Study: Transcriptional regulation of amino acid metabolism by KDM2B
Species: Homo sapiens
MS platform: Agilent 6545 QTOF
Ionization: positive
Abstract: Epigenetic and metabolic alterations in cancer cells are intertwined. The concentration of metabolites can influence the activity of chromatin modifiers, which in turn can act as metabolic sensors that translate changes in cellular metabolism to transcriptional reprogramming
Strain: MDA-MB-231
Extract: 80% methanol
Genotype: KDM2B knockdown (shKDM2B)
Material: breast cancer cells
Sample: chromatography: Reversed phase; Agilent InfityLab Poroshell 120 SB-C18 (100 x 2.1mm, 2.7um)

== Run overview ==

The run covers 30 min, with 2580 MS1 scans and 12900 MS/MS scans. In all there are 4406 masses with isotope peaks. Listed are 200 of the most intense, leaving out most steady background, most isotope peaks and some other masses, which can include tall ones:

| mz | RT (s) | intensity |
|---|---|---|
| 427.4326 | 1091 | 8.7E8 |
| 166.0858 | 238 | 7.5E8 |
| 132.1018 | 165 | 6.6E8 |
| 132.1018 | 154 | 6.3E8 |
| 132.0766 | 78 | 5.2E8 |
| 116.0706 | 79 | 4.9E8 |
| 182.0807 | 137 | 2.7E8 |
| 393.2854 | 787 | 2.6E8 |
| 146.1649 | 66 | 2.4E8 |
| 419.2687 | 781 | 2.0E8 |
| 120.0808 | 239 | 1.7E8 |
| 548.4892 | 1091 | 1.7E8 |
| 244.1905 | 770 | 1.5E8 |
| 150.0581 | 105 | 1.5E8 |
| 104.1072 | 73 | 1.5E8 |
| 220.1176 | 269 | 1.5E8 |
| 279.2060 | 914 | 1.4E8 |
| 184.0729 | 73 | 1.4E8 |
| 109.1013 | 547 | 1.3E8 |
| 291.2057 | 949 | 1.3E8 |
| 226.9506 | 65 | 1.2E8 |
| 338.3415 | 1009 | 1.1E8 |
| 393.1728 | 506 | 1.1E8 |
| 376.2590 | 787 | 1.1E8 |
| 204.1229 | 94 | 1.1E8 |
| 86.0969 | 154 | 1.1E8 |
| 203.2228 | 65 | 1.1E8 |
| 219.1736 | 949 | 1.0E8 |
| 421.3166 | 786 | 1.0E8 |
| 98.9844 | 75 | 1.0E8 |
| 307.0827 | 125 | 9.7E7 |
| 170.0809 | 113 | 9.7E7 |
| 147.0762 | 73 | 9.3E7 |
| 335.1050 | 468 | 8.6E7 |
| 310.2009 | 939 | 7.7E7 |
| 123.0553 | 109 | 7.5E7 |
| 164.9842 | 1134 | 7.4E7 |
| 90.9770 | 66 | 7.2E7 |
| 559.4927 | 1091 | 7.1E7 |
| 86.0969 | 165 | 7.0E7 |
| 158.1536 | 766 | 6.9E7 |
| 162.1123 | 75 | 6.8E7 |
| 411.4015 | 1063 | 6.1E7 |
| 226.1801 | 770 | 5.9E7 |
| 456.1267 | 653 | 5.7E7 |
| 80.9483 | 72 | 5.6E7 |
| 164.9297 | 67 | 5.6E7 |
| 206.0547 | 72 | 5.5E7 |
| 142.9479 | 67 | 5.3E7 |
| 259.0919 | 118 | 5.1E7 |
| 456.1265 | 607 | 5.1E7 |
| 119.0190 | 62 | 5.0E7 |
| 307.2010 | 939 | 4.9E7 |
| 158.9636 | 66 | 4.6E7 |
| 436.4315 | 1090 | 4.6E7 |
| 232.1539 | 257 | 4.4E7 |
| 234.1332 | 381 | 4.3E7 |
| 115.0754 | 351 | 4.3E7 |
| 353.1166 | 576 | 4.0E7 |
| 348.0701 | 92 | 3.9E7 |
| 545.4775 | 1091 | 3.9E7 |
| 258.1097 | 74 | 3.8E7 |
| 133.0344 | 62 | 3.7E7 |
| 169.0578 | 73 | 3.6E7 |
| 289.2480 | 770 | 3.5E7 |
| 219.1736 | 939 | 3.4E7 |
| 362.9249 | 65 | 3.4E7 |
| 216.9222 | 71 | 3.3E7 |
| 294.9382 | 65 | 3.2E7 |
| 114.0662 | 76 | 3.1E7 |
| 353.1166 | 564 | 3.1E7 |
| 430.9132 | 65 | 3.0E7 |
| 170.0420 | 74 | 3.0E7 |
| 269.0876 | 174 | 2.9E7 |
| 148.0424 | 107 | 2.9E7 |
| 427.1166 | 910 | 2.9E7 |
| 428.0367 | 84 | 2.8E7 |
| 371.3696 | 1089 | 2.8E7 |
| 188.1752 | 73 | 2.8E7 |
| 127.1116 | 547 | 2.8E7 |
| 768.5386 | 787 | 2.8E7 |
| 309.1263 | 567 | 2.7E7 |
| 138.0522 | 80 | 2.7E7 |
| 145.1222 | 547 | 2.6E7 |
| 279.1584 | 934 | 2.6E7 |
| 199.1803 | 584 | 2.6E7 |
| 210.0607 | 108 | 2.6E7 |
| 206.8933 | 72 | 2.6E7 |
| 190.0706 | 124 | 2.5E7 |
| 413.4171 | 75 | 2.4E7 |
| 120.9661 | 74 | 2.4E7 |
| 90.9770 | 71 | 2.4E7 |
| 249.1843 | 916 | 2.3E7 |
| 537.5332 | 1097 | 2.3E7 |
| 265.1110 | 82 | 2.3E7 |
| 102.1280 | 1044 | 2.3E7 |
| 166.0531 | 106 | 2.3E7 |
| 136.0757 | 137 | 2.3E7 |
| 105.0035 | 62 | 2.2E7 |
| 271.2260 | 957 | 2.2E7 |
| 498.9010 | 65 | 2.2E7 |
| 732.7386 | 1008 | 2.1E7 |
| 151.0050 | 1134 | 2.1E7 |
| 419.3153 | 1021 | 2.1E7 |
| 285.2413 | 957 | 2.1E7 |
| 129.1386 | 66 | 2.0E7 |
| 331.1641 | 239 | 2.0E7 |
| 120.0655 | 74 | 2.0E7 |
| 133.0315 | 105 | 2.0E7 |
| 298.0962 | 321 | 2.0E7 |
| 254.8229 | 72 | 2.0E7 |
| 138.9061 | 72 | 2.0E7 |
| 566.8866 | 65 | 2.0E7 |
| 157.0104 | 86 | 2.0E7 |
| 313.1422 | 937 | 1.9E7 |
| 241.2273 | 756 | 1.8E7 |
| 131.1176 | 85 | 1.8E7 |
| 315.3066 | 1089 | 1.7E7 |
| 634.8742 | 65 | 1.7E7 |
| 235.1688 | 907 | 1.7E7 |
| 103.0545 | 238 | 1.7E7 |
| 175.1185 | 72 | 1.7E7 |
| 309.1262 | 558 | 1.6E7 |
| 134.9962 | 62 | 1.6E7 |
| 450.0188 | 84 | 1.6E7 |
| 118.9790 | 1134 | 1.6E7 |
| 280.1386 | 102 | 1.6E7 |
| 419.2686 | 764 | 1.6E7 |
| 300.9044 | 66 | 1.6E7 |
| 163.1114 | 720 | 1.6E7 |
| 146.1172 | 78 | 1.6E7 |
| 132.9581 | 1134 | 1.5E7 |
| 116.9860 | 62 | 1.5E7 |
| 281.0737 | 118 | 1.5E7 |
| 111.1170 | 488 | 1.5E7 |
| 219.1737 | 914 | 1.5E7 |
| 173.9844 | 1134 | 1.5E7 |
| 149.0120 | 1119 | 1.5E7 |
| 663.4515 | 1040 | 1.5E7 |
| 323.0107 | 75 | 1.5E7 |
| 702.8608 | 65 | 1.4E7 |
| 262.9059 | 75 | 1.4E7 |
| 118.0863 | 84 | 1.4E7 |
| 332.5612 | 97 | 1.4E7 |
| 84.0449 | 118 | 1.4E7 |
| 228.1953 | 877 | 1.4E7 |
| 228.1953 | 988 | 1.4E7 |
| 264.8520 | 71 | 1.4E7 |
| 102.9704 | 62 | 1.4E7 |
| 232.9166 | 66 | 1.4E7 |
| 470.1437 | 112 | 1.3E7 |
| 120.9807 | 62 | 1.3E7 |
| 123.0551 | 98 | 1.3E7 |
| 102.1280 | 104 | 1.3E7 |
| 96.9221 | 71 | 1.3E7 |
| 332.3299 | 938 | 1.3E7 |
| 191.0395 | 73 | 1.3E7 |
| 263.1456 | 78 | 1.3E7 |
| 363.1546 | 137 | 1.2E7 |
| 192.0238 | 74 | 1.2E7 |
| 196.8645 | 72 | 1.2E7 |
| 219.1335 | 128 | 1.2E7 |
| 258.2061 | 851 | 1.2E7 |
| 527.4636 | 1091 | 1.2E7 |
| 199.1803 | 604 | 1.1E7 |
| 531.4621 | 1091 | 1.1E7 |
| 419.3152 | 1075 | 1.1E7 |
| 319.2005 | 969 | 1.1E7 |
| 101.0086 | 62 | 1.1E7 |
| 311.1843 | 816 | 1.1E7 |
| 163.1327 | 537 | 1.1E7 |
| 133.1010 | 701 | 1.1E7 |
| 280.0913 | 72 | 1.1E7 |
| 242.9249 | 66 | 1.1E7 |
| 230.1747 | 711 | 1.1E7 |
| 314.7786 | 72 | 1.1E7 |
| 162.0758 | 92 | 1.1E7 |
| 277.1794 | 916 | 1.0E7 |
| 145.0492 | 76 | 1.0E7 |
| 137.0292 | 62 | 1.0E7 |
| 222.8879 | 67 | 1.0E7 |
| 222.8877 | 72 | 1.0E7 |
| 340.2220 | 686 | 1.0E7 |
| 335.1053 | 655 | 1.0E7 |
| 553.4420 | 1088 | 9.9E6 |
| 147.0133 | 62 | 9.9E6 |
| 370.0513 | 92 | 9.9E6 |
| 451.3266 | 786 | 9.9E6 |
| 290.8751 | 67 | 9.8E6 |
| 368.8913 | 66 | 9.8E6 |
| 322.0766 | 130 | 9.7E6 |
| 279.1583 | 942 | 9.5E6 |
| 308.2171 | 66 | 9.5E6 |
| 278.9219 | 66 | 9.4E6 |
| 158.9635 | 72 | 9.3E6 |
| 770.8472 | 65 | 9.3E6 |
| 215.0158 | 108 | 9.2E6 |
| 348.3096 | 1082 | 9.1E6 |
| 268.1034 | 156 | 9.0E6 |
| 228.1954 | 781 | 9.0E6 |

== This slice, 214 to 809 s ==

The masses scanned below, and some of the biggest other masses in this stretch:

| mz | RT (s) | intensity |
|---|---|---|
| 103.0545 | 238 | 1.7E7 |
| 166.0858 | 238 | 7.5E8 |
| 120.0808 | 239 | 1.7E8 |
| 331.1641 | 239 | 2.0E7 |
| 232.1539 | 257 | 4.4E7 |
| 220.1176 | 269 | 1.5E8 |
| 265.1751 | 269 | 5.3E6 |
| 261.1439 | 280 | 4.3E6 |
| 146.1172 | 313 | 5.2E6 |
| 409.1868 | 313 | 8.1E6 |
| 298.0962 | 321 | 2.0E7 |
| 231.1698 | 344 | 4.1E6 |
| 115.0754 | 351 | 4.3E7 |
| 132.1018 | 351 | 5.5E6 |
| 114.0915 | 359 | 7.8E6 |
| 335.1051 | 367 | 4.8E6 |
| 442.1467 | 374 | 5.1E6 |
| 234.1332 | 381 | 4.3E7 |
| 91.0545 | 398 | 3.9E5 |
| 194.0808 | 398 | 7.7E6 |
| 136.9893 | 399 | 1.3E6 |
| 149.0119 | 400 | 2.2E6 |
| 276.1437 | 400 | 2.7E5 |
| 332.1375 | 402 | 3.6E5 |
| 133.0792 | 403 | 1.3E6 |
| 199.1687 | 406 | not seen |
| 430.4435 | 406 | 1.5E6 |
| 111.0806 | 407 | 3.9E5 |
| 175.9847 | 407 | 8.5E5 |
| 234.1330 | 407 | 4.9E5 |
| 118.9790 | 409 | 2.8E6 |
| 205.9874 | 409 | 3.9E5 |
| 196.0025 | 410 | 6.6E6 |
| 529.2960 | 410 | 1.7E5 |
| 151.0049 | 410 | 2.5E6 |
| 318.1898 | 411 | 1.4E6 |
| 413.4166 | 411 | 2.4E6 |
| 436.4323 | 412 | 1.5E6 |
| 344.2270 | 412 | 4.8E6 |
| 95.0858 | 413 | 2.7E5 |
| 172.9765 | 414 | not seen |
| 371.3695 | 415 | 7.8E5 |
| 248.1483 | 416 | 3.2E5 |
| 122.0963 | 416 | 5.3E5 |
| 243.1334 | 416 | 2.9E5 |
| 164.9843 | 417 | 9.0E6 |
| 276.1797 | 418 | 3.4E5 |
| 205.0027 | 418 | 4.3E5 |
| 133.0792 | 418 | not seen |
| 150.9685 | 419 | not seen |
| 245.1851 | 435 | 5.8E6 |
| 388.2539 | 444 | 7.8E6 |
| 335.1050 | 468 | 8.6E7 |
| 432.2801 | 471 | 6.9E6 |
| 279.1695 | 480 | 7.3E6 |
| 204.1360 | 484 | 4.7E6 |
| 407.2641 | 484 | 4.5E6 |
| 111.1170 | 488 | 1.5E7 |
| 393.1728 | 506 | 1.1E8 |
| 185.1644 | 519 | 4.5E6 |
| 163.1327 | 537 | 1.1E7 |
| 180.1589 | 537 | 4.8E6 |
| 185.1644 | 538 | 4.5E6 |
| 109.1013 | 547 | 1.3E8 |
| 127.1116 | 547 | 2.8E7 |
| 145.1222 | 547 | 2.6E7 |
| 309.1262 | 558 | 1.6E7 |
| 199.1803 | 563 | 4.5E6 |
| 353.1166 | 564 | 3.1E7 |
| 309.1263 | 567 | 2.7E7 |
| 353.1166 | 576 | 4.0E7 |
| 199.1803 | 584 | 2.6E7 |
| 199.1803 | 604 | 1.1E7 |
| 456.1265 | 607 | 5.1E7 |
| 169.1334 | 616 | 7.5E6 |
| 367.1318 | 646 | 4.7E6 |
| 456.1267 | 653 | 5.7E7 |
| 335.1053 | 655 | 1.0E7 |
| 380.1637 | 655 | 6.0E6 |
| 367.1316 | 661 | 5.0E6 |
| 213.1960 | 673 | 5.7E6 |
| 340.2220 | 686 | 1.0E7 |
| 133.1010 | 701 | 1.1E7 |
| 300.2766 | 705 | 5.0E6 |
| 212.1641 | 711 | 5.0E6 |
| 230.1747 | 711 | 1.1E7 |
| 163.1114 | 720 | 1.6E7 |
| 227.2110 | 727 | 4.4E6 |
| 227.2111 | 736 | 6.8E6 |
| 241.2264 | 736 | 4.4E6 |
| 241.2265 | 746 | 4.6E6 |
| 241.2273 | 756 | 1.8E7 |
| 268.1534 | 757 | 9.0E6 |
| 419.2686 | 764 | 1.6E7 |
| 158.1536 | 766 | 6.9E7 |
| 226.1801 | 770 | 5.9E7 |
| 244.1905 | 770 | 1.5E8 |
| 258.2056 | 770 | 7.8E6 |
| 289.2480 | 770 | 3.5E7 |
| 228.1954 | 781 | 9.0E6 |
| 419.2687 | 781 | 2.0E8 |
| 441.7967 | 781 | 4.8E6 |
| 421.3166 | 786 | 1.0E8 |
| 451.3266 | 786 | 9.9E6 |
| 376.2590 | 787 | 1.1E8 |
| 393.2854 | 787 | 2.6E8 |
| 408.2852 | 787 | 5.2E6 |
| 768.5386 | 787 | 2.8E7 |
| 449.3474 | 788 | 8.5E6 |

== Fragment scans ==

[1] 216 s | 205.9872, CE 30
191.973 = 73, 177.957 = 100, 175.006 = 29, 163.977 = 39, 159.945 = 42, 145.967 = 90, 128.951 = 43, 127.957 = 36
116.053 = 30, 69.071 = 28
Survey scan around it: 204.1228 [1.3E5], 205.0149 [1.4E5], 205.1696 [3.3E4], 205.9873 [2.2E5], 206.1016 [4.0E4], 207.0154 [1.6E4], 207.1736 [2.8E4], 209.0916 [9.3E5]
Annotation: Likely inorganic or metal-containing ion. (p = 0.80)

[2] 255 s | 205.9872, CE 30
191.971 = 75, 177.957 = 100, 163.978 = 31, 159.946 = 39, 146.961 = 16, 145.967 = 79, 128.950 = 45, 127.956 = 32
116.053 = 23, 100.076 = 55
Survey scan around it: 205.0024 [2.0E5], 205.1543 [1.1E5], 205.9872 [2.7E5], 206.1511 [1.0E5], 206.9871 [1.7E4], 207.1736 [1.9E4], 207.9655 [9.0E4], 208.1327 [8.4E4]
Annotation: Likely inorganic or metal-containing ion. (p = 0.80)

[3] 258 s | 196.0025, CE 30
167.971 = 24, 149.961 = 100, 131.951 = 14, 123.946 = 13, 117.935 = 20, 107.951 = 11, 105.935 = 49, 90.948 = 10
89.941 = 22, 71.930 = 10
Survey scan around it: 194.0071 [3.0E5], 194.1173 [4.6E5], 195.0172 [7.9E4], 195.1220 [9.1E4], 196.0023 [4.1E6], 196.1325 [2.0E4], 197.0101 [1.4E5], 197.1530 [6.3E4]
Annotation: Likely inorganic or metal-containing ion. (p = 0.80)

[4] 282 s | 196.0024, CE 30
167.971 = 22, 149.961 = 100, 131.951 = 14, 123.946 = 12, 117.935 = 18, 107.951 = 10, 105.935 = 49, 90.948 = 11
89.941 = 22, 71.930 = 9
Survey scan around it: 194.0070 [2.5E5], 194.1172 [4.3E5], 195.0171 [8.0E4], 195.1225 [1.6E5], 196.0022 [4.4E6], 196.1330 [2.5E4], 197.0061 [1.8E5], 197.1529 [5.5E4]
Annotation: Likely inorganic or metal-containing ion. (p = 0.80)

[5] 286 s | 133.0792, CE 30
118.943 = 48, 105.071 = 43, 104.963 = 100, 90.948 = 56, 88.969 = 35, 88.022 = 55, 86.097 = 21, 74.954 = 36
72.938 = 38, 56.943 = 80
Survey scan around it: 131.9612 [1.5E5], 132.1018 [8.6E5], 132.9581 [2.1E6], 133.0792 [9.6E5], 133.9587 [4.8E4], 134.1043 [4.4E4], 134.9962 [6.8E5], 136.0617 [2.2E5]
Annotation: Best ion formula, uncertain: C5H13N2S+. Some main peaks are unassigned, so the spectrum may be mixed. The spectrum may be mixed.

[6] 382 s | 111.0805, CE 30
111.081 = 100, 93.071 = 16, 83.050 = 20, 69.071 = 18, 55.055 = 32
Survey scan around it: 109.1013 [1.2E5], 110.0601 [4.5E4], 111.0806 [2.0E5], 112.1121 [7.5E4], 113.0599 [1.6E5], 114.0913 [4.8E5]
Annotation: Likely formula C7H10O ([M+H]+, ion C7H11O+). (p = 0.91).
Peak formulas, by exact mass: 111.081 C7H11O+ (precursor); 93.071 C7H9+ (H2O lost); 83.050 C5H7O+ (C2H4 lost); 69.071 C5H9+ (C2H2O lost); 55.055 C4H7+ (C3H4O lost)

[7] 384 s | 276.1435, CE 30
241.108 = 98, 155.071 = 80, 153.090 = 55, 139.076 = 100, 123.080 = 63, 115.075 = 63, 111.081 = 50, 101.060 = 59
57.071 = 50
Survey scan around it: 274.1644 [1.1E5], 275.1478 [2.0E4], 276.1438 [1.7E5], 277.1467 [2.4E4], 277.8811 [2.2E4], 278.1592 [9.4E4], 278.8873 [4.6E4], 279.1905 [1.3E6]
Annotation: Likely formula C12H18O6 ([M+NH4]+, ion C12H22NO6+). (p = 0.93).
Peak formulas, by exact mass: 241.108 C12H17O5+ (H2O + NH3 lost); 155.071 C8H11O3+; 139.076 C8H11O2+; 123.080 C8H11O+; 115.075 C6H11O2+; 111.081 C7H11O+; 101.060 C5H9O2+; 57.071 C4H9+

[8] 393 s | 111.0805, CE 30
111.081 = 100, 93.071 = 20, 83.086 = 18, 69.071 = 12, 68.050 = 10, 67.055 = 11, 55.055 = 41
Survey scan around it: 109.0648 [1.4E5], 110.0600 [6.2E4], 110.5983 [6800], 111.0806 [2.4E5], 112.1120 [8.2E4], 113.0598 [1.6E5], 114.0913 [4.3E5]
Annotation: Composition C7H11O+; not identified further. (p = 1.00).
Peak formulas, by exact mass: 111.081 C7H11O+ (precursor); 93.071 C7H9+ (H2O lost); 83.086 C6H11+ (CO lost); 69.071 C5H9+ (C2H2O lost); 67.055 C5H7+ (C2H4O lost); 55.055 C4H7+ (C3H4O lost)
Chance of each structure for C7H12O2 [M+H-H2O]+: 2-heptenoic acid, CCCCC=CC(=O)O: 13%; 5-propyloxolan-2-one, CCCC1CCC(=O)O1: 6%; none of these: 81%

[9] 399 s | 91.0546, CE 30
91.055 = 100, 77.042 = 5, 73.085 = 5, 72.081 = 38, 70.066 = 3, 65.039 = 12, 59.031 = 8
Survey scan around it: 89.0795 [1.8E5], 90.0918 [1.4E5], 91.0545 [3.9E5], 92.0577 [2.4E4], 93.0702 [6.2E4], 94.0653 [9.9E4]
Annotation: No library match. No confident formula.

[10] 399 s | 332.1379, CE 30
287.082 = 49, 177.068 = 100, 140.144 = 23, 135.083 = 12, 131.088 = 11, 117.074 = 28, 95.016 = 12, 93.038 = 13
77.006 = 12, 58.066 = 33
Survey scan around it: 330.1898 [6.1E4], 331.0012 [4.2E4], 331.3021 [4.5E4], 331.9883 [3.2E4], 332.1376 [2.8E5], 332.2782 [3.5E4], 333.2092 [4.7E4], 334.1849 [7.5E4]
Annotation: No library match. No confident formula. Neutral losses: C2H7N to 287.082. Small ions: 140.144 C9H18N+.

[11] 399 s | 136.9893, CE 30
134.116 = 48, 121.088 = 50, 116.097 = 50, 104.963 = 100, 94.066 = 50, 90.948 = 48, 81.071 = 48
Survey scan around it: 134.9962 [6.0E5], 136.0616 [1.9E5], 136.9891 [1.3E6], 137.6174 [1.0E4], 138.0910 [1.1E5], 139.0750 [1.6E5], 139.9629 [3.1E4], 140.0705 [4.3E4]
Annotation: Likely iron adduct ion: FeC2H9O3+. A better scan would help confirm this. (p = 0.93)

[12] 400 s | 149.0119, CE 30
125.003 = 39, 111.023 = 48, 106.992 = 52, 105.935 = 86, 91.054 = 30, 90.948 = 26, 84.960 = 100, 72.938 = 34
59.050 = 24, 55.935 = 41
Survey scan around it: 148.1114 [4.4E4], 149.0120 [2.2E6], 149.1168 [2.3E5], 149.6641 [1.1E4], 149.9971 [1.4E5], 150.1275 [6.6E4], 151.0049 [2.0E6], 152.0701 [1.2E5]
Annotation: Likely inorganic or metal-containing ion. (p = 0.80)

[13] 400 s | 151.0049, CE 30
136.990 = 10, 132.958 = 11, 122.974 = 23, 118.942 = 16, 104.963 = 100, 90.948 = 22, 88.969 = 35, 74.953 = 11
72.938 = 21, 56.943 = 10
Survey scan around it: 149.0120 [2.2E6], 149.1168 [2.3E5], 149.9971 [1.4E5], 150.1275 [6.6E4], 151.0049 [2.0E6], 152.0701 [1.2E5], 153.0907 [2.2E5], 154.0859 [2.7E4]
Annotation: Likely inorganic or metal-containing ion. (p = 0.80)

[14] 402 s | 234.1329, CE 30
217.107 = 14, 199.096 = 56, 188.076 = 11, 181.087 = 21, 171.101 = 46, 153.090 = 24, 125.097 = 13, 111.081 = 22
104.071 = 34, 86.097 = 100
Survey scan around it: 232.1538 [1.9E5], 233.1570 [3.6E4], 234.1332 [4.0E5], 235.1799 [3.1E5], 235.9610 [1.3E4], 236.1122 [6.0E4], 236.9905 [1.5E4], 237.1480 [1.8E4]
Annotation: Composition C10H20NO5+; not identified further. (p = 1.00).
Peak formulas, by exact mass: 181.087 C10H13O3+ (2 H2O + NH3 lost); 125.097 C8H13O+; 111.081 C7H11O+

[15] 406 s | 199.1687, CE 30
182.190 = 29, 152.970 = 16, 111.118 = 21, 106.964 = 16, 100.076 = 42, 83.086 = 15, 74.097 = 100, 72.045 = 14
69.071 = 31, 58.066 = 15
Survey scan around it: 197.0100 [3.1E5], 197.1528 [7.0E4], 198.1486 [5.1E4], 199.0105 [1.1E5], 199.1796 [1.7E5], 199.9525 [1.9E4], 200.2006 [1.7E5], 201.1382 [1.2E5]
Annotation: Likely formula C12H22O2 ([M+H]+, ion C12H23O2+). Some main peaks are unassigned, so the spectrum may be mixed.

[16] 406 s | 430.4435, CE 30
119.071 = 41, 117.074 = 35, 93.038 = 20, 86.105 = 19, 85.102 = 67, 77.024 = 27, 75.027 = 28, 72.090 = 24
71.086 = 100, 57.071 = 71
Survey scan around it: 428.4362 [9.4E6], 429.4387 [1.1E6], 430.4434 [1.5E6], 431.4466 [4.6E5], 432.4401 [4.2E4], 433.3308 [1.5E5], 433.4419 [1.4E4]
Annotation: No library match. No confident formula. Small ions: 119.071 C5H11O3+, 85.102 C6H13+, 77.024 C2H5O3+, 71.086 C5H11+.

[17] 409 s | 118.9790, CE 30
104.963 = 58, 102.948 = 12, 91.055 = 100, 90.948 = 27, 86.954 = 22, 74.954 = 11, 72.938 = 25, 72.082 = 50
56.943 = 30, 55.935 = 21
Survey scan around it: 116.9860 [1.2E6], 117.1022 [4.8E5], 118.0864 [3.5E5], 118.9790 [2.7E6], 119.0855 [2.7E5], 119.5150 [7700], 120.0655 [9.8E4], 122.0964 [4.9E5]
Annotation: Likely inorganic or metal-containing ion. A better scan would help confirm this. (p = 0.78)

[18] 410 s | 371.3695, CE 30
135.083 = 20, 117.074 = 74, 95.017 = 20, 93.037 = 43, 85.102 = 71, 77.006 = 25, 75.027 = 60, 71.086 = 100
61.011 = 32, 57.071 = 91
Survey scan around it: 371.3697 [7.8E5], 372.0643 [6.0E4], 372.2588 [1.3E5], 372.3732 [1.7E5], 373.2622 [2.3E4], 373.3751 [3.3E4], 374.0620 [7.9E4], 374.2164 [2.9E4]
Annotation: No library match. No confident formula. Small ions: 85.102 C6H13+, 71.086 C5H11+.

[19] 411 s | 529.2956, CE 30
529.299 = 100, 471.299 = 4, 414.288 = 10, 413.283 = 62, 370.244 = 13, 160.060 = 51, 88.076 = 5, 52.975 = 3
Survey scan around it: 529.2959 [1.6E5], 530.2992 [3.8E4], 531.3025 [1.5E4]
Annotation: Best ion formula, uncertain: C22H45N2O12+.

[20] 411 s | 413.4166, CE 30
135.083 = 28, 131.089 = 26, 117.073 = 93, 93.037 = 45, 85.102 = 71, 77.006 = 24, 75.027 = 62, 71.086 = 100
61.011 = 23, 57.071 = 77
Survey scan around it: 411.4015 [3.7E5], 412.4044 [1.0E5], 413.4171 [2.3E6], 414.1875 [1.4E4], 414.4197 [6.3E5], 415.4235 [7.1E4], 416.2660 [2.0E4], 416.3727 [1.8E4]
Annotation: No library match. No confident formula. Small ions: 85.102 C6H13+, 71.086 C5H11+.

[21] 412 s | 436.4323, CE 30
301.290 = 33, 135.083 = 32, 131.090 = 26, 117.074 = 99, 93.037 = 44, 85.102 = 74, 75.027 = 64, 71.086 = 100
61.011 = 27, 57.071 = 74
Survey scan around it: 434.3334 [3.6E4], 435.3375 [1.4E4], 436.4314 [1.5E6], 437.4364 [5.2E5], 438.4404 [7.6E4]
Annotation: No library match. No confident formula. Small ions: 85.102 C6H13+, 71.086 C5H11+.

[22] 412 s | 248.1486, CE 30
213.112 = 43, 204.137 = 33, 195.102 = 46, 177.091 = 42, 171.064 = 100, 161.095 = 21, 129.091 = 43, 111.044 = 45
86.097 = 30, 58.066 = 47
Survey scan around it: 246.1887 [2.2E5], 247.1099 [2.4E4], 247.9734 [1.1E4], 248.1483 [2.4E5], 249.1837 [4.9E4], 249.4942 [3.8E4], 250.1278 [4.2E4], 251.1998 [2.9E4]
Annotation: Composition C11H22NO5+; not identified further. (p = 0.96).
Peak formulas, by exact mass: 195.102 C11H15O3+ (2 H2O + NH3 lost); 177.091 C11H13O2+; 129.091 C7H13O2+; 111.044 C6H7O2+

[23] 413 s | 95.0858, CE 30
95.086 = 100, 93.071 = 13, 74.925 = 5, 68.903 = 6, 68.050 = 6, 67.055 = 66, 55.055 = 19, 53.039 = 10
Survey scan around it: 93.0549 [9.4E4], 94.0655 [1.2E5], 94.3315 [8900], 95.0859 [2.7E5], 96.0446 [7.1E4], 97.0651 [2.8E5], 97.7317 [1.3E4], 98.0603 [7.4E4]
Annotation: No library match. No confident formula. Neutral losses: C2H4 to 67.055, C3H6 to 53.039. Small ions: 93.071 C7H9+.

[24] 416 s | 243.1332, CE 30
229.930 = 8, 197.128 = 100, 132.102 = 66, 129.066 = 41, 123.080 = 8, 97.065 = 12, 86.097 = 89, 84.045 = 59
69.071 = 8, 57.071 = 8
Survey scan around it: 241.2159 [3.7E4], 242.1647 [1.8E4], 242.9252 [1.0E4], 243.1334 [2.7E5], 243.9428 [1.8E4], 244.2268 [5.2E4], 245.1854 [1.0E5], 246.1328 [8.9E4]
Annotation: Likely formula C11H18N2O4 ([M+H]+, ion C11H19N2O4+). (p = 0.80). Likely class: Carboxylic acids and derivatives.
Peak formulas, by exact mass: 197.128 C10H17N2O2+ (CH2O2 lost); 132.102 C6H14NO2+; 129.066 C5H9N2O2+; 123.080 C8H11O+; 97.065 C6H9O+; 86.097 C5H12N+; 84.045 C4H6NO+; 69.071 C5H9+; 57.071 C4H9+
Chance of each structure for C11H18N2O4 [M+H]+: 3-(5-butan-2-yl-3,6-dioxopiperazin-2-yl)propanoic acid, CCC(C)C1NC(=O)C(CCC(=O)O)NC1=O: 4%; PyroglutamylIsoleucine, CCC(C)C(NC(=O)C1CCC(=O)N1)C(=O)O: 4%; Pyroglutamylleucine, CC(C)CC(NC(=O)C1CCC(=O)N1)C(=O)O: 4%; none of these: 88%

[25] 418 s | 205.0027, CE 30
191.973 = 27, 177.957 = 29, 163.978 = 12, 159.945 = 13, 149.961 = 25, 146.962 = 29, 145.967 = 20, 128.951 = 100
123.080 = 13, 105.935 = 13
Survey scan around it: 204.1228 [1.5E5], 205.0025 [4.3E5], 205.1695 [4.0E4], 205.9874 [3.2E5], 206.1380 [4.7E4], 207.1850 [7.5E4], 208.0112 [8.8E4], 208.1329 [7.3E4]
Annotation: Likely inorganic or metal-containing ion. (p = 0.80)

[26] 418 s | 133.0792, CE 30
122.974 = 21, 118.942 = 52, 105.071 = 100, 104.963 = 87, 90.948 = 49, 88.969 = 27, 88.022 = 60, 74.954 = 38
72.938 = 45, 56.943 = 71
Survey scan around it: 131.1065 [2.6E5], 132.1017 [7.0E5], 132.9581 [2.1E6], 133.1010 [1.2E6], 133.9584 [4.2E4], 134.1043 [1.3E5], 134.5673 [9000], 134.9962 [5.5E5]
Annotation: Best ion formula, uncertain: C5H13N2S+. Some main peaks are unassigned, so the spectrum may be mixed.

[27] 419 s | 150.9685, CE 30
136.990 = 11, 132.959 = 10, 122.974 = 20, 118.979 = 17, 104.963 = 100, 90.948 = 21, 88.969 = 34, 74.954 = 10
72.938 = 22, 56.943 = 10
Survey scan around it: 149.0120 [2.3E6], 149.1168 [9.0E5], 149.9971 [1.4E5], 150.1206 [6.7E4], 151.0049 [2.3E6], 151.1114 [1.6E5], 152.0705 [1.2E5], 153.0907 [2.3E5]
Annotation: Likely inorganic or metal-containing ion. (p = 0.80)

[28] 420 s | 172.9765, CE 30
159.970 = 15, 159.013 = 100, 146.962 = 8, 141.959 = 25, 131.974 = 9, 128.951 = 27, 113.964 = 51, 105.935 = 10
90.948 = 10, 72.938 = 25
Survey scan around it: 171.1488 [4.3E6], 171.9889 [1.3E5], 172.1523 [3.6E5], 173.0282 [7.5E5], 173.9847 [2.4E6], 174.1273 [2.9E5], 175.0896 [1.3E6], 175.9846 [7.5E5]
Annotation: Likely inorganic or metal-containing ion. (p = 0.80)

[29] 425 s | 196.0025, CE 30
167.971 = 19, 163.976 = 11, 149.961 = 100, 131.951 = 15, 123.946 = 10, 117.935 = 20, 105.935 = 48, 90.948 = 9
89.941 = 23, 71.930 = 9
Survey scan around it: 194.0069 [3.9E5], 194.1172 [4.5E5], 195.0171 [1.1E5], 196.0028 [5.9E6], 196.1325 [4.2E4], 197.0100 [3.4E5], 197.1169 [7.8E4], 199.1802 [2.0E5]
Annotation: Likely inorganic or metal-containing ion. (p = 0.80)

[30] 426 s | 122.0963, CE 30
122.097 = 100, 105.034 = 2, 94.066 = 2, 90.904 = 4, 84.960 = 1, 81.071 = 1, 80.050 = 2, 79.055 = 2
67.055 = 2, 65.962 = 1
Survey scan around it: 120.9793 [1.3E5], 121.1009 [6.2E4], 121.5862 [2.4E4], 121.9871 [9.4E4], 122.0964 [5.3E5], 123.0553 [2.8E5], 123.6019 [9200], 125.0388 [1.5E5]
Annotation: Likely formula C8H11N ([M+H]+, ion C8H12N+). (p = 0.83).
Peak formulas, by exact mass: 122.097 C8H12N+ (precursor); 94.066 C6H8N+ (C2H4 lost); 81.071 C6H9+ (C2H3N lost); 80.050 C5H6N+ (C3H6 lost); 79.055 C6H7+ (C2H5N lost); 67.055 C5H7+ (C3H5N lost)
Chance of each structure for C8H11N [M+H]+: 2,4,6-Trimethylpyridine, Cc1cc(C)nc(C)c1: 48%; none of these: 52%

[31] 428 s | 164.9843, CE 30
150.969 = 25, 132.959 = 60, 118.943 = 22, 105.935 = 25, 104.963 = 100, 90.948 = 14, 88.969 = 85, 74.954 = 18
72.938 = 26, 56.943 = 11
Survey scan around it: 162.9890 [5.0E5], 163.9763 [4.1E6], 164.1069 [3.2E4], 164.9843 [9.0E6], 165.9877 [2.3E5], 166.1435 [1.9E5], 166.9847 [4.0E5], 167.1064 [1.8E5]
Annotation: Likely inorganic or metal-containing ion. (p = 0.80)

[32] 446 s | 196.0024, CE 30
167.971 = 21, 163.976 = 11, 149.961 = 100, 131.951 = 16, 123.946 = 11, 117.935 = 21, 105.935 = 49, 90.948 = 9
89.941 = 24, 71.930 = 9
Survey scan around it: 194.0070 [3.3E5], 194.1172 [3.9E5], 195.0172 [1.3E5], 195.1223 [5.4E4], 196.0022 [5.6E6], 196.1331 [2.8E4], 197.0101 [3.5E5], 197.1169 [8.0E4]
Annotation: Likely inorganic or metal-containing ion. (p = 0.80)

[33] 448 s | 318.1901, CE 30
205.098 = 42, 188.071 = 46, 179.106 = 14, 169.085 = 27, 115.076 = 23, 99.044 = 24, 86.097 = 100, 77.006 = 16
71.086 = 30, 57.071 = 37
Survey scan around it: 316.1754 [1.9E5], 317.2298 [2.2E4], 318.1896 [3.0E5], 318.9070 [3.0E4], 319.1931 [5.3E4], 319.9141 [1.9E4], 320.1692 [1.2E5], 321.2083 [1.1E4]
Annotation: Best ion formula, uncertain: C15H28NO6+. A better scan would help confirm this. (p = 0.77).
Peak formulas, by exact mass: 115.076 C6H11O2+; 99.044 C5H7O2+; 86.097 C5H12N+; 71.086 C5H11+; 57.071 C4H9+

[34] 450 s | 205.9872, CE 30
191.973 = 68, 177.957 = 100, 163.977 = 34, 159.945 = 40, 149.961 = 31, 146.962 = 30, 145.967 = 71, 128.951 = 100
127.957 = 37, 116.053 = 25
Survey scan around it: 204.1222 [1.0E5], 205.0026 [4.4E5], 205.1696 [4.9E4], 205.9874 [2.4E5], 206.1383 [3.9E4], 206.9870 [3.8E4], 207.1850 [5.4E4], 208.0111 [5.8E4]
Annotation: Likely inorganic or metal-containing ion. (p = 0.80)

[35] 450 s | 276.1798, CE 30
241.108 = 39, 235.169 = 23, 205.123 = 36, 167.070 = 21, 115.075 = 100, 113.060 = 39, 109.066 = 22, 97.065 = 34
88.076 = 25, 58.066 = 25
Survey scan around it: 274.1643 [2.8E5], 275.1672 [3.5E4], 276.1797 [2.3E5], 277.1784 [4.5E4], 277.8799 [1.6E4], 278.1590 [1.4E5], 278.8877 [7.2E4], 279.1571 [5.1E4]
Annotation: Best ion formula, uncertain: C13H26NO5+. (p = 0.84).
Peak formulas, by exact mass: 205.123 C13H17O2+; 115.075 C6H11O2+; 113.060 C6H9O2+; 109.066 C7H9O+; 97.065 C6H9O+; 88.076 C4H10NO+; 58.066 C3H8N+

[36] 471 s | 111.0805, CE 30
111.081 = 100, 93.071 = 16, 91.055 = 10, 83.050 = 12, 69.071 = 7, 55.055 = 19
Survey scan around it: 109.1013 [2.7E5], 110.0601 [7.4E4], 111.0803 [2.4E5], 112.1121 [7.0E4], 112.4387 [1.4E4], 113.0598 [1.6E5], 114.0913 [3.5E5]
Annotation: Likely formula C7H10O ([M+H]+, ion C7H11O+). (p = 0.89).
Peak formulas, by exact mass: 111.081 C7H11O+ (precursor); 93.071 C7H9+ (H2O lost); 83.050 C5H7O+ (C2H4 lost); 69.071 C5H9+ (C2H2O lost); 55.055 C4H7+ (C3H4O lost)

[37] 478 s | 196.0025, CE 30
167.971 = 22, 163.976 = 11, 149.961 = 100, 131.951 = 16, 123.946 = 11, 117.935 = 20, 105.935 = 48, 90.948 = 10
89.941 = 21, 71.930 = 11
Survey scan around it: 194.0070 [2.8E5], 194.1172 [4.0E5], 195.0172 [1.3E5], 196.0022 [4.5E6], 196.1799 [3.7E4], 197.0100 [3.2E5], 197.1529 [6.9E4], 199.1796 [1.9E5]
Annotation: Likely inorganic or metal-containing ion. (p = 0.80)

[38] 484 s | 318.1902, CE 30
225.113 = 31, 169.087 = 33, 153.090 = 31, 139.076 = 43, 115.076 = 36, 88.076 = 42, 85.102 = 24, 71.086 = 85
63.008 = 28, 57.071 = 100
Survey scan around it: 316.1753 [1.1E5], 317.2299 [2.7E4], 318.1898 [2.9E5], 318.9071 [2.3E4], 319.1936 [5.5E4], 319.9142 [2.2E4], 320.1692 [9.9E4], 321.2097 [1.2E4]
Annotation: Best ion formula, uncertain: C15H28NO6+. A better scan would help confirm this. (p = 0.77).
Peak formulas, by exact mass: 225.113 C12H17O4+; 169.087 C9H13O3+; 139.076 C8H11O2+; 115.076 C6H11O2+; 88.076 C4H10NO+; 85.102 C6H13+; 71.086 C5H11+; 63.008 CH3O3+; 57.071 C4H9+

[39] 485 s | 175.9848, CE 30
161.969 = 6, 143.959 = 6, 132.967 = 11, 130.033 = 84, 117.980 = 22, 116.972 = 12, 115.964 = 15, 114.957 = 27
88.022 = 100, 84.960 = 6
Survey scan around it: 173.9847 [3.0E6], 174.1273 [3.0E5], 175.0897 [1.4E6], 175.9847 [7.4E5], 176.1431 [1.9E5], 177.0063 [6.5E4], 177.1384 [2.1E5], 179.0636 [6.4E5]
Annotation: Likely inorganic or metal-containing ion. A better scan would help confirm this. (p = 0.78)

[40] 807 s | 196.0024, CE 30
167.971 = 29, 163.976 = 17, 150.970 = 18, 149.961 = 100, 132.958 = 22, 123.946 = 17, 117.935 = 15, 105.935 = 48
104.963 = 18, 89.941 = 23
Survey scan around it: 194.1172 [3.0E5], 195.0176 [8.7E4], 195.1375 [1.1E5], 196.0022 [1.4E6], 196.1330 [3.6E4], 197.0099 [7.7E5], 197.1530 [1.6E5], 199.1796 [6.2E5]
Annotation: Likely inorganic or metal-containing ion. (p = 0.80)

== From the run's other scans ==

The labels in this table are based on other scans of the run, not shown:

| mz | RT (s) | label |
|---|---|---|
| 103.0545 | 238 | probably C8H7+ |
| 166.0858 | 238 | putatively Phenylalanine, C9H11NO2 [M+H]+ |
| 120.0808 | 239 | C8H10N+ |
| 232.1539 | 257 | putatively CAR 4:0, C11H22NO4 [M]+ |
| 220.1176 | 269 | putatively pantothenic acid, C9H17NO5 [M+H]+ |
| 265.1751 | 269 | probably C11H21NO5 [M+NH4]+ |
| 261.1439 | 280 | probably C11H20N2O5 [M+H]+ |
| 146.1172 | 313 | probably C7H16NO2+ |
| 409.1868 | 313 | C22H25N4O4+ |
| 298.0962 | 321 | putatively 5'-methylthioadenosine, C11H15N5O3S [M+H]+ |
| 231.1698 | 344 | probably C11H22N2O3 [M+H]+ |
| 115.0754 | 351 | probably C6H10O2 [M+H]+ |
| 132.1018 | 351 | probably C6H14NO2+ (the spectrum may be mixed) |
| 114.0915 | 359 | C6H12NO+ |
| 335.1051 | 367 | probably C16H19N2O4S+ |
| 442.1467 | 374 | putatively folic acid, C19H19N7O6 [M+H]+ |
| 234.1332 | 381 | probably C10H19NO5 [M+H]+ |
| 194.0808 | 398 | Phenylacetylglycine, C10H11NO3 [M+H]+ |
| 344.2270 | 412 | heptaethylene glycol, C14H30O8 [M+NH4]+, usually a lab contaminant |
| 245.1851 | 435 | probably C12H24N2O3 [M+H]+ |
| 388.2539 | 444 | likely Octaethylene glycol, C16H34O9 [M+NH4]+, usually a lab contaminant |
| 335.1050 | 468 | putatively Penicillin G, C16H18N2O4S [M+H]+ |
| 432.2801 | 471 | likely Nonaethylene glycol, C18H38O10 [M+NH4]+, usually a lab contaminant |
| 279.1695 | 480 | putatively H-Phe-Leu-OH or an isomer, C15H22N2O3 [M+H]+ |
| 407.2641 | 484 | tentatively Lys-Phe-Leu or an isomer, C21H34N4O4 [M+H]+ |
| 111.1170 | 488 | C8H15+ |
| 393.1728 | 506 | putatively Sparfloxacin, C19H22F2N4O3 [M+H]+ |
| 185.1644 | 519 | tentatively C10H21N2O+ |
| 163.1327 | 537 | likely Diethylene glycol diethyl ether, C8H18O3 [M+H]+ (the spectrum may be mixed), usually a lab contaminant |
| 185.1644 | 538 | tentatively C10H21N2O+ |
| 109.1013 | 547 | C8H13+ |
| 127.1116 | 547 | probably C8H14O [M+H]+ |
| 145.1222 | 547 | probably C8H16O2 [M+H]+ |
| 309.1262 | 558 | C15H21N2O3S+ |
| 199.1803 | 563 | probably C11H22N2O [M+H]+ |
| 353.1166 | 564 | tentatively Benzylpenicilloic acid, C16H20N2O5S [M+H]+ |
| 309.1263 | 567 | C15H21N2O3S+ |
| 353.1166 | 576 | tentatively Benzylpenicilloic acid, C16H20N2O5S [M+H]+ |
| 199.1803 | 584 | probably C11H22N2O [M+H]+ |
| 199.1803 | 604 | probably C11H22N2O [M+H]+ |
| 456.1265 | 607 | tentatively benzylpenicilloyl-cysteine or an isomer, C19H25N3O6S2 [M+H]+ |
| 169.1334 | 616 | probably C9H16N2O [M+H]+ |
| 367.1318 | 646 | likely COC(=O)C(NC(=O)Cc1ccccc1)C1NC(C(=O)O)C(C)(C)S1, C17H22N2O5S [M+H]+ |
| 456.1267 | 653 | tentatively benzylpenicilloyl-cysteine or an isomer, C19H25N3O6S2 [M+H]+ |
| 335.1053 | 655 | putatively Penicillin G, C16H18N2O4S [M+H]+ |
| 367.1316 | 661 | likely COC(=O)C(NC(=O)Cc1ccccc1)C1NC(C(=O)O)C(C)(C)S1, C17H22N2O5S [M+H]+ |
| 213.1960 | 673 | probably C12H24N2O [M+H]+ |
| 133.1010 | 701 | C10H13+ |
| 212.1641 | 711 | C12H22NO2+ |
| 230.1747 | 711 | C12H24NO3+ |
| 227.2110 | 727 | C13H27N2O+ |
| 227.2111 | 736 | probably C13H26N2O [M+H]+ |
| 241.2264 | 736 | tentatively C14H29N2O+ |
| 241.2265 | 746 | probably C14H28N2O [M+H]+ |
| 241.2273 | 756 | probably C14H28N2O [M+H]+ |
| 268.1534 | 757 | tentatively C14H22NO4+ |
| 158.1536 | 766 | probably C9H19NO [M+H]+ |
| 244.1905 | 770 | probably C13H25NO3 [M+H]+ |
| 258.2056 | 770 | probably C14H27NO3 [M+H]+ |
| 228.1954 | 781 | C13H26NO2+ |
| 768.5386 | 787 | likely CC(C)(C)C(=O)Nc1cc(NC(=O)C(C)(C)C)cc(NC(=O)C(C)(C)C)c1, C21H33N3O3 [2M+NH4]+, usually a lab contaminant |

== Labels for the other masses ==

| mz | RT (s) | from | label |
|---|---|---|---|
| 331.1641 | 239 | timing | probably [2M+H]+ of the molecule that gives 166.0858 (putatively Phenylalanine) |
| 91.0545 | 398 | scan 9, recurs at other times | no label (perhaps background, or a peak's tail) |
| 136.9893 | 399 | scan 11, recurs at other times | probably an iron adduct ion (perhaps background, or a peak's tail) |
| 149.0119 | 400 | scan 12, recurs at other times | probably an inorganic or metal-containing ion (perhaps background, or a peak's tail) |
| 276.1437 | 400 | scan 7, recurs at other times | probably C12H18O6 [M+NH4]+ (perhaps background, or a peak's tail) |
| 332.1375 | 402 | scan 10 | no label |
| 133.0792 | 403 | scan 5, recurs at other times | tentatively C5H13N2S+ (the spectrum may be mixed) (perhaps background, or a peak's tail) |
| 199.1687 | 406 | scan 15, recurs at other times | probably C12H22O2 [M+H]+ (the spectrum may be mixed) (not in the survey scan, so doubtful) (perhaps background, or a peak's tail) |
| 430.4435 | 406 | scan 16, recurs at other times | no label (perhaps background, or a peak's tail) |
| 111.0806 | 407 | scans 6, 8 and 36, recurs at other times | probably C7H10O [M+H]+ (perhaps background, or a peak's tail) |
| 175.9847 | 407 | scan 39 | probably an inorganic or metal-containing ion |
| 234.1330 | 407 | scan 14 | C10H20NO5+ |
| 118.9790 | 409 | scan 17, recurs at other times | probably an inorganic or metal-containing ion (perhaps background, or a peak's tail) |
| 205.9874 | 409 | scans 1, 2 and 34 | probably an inorganic or metal-containing ion |
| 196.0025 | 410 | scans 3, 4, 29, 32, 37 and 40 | probably an inorganic or metal-containing ion |
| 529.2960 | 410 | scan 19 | tentatively C22H45N2O12+ |
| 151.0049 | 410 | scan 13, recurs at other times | probably an inorganic or metal-containing ion (perhaps background, or a peak's tail) |
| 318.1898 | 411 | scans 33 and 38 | tentatively C15H28NO6+ |
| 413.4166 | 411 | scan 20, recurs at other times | no label (perhaps background, or a peak's tail) |
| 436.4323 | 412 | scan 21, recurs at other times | no label (perhaps background, or a peak's tail) |
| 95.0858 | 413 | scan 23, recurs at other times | no label (perhaps background, or a peak's tail) |
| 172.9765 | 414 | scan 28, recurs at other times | probably an inorganic or metal-containing ion (not in the survey scan, so doubtful) (perhaps background, or a peak's tail) |
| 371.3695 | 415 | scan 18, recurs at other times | no label (perhaps background, or a peak's tail) |
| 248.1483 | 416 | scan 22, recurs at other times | C11H22NO5+ (perhaps background, or a peak's tail) |
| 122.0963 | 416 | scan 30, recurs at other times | probably C8H11N [M+H]+ (perhaps background, or a peak's tail) |
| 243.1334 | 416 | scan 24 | probably C11H18N2O4 [M+H]+ |
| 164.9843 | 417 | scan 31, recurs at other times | probably an inorganic or metal-containing ion (perhaps background, or a peak's tail) |
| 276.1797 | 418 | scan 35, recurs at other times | tentatively C13H26NO5+ (perhaps background, or a peak's tail) |
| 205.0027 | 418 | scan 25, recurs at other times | probably an inorganic or metal-containing ion (perhaps background, or a peak's tail) |
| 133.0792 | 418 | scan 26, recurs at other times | tentatively C5H13N2S+ (the spectrum may be mixed) (not in the survey scan, so doubtful) (perhaps background, or a peak's tail) |
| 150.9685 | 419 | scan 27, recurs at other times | probably an inorganic or metal-containing ion (not in the survey scan, so doubtful) (perhaps background, or a peak's tail) |
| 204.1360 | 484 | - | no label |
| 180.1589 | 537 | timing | probably [M+NH4]+ of the molecule that gives 163.1327 (likely Diethylene glycol diethyl ether), usually a lab contaminant |
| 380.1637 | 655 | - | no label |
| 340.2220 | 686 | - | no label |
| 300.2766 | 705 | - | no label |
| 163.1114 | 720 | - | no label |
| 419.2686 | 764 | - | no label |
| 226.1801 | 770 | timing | probably [M+H-H2O]+ of the molecule that gives 244.1905 (C13H25NO3) |
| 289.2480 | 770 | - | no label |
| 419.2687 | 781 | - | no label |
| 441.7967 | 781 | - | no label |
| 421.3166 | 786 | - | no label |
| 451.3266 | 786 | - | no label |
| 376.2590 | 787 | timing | probably [M+H]+ of the molecule that gives 768.5386 (C21H33N3O3), usually a lab contaminant |
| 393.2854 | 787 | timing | probably [M+NH4]+ of the molecule that gives 768.5386 (C21H33N3O3), usually a lab contaminant |
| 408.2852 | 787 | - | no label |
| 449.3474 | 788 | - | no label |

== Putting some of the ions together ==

- At 238 s, 2 masses probably come from one molecule, putatively Phenylalanine (C9H11NO2): 166.0858 [M+H]+ and 331.1641 [2M+H]+.
- At 537 s, 2 masses probably come from one molecule, likely Diethylene glycol diethyl ether (C8H18O3), usually a lab contaminant: 163.1327 [M+H]+ and 180.1589 [M+NH4]+.
- At 770 s, 2 masses probably come from one molecule, C13H25NO3: 244.1905 [M+H]+ and 226.1801 [M+H-H2O]+.
- At 787 s, 3 masses probably come from one molecule, likely CC(C)(C)C(=O)Nc1cc(NC(=O)C(C)(C)C)cc(NC(=O)C(C)(C)C)c1 (C21H33N3O3), usually a lab contaminant: 768.5386 [2M+NH4]+, 376.2590 [M+H]+ and 393.2854 [M+NH4]+.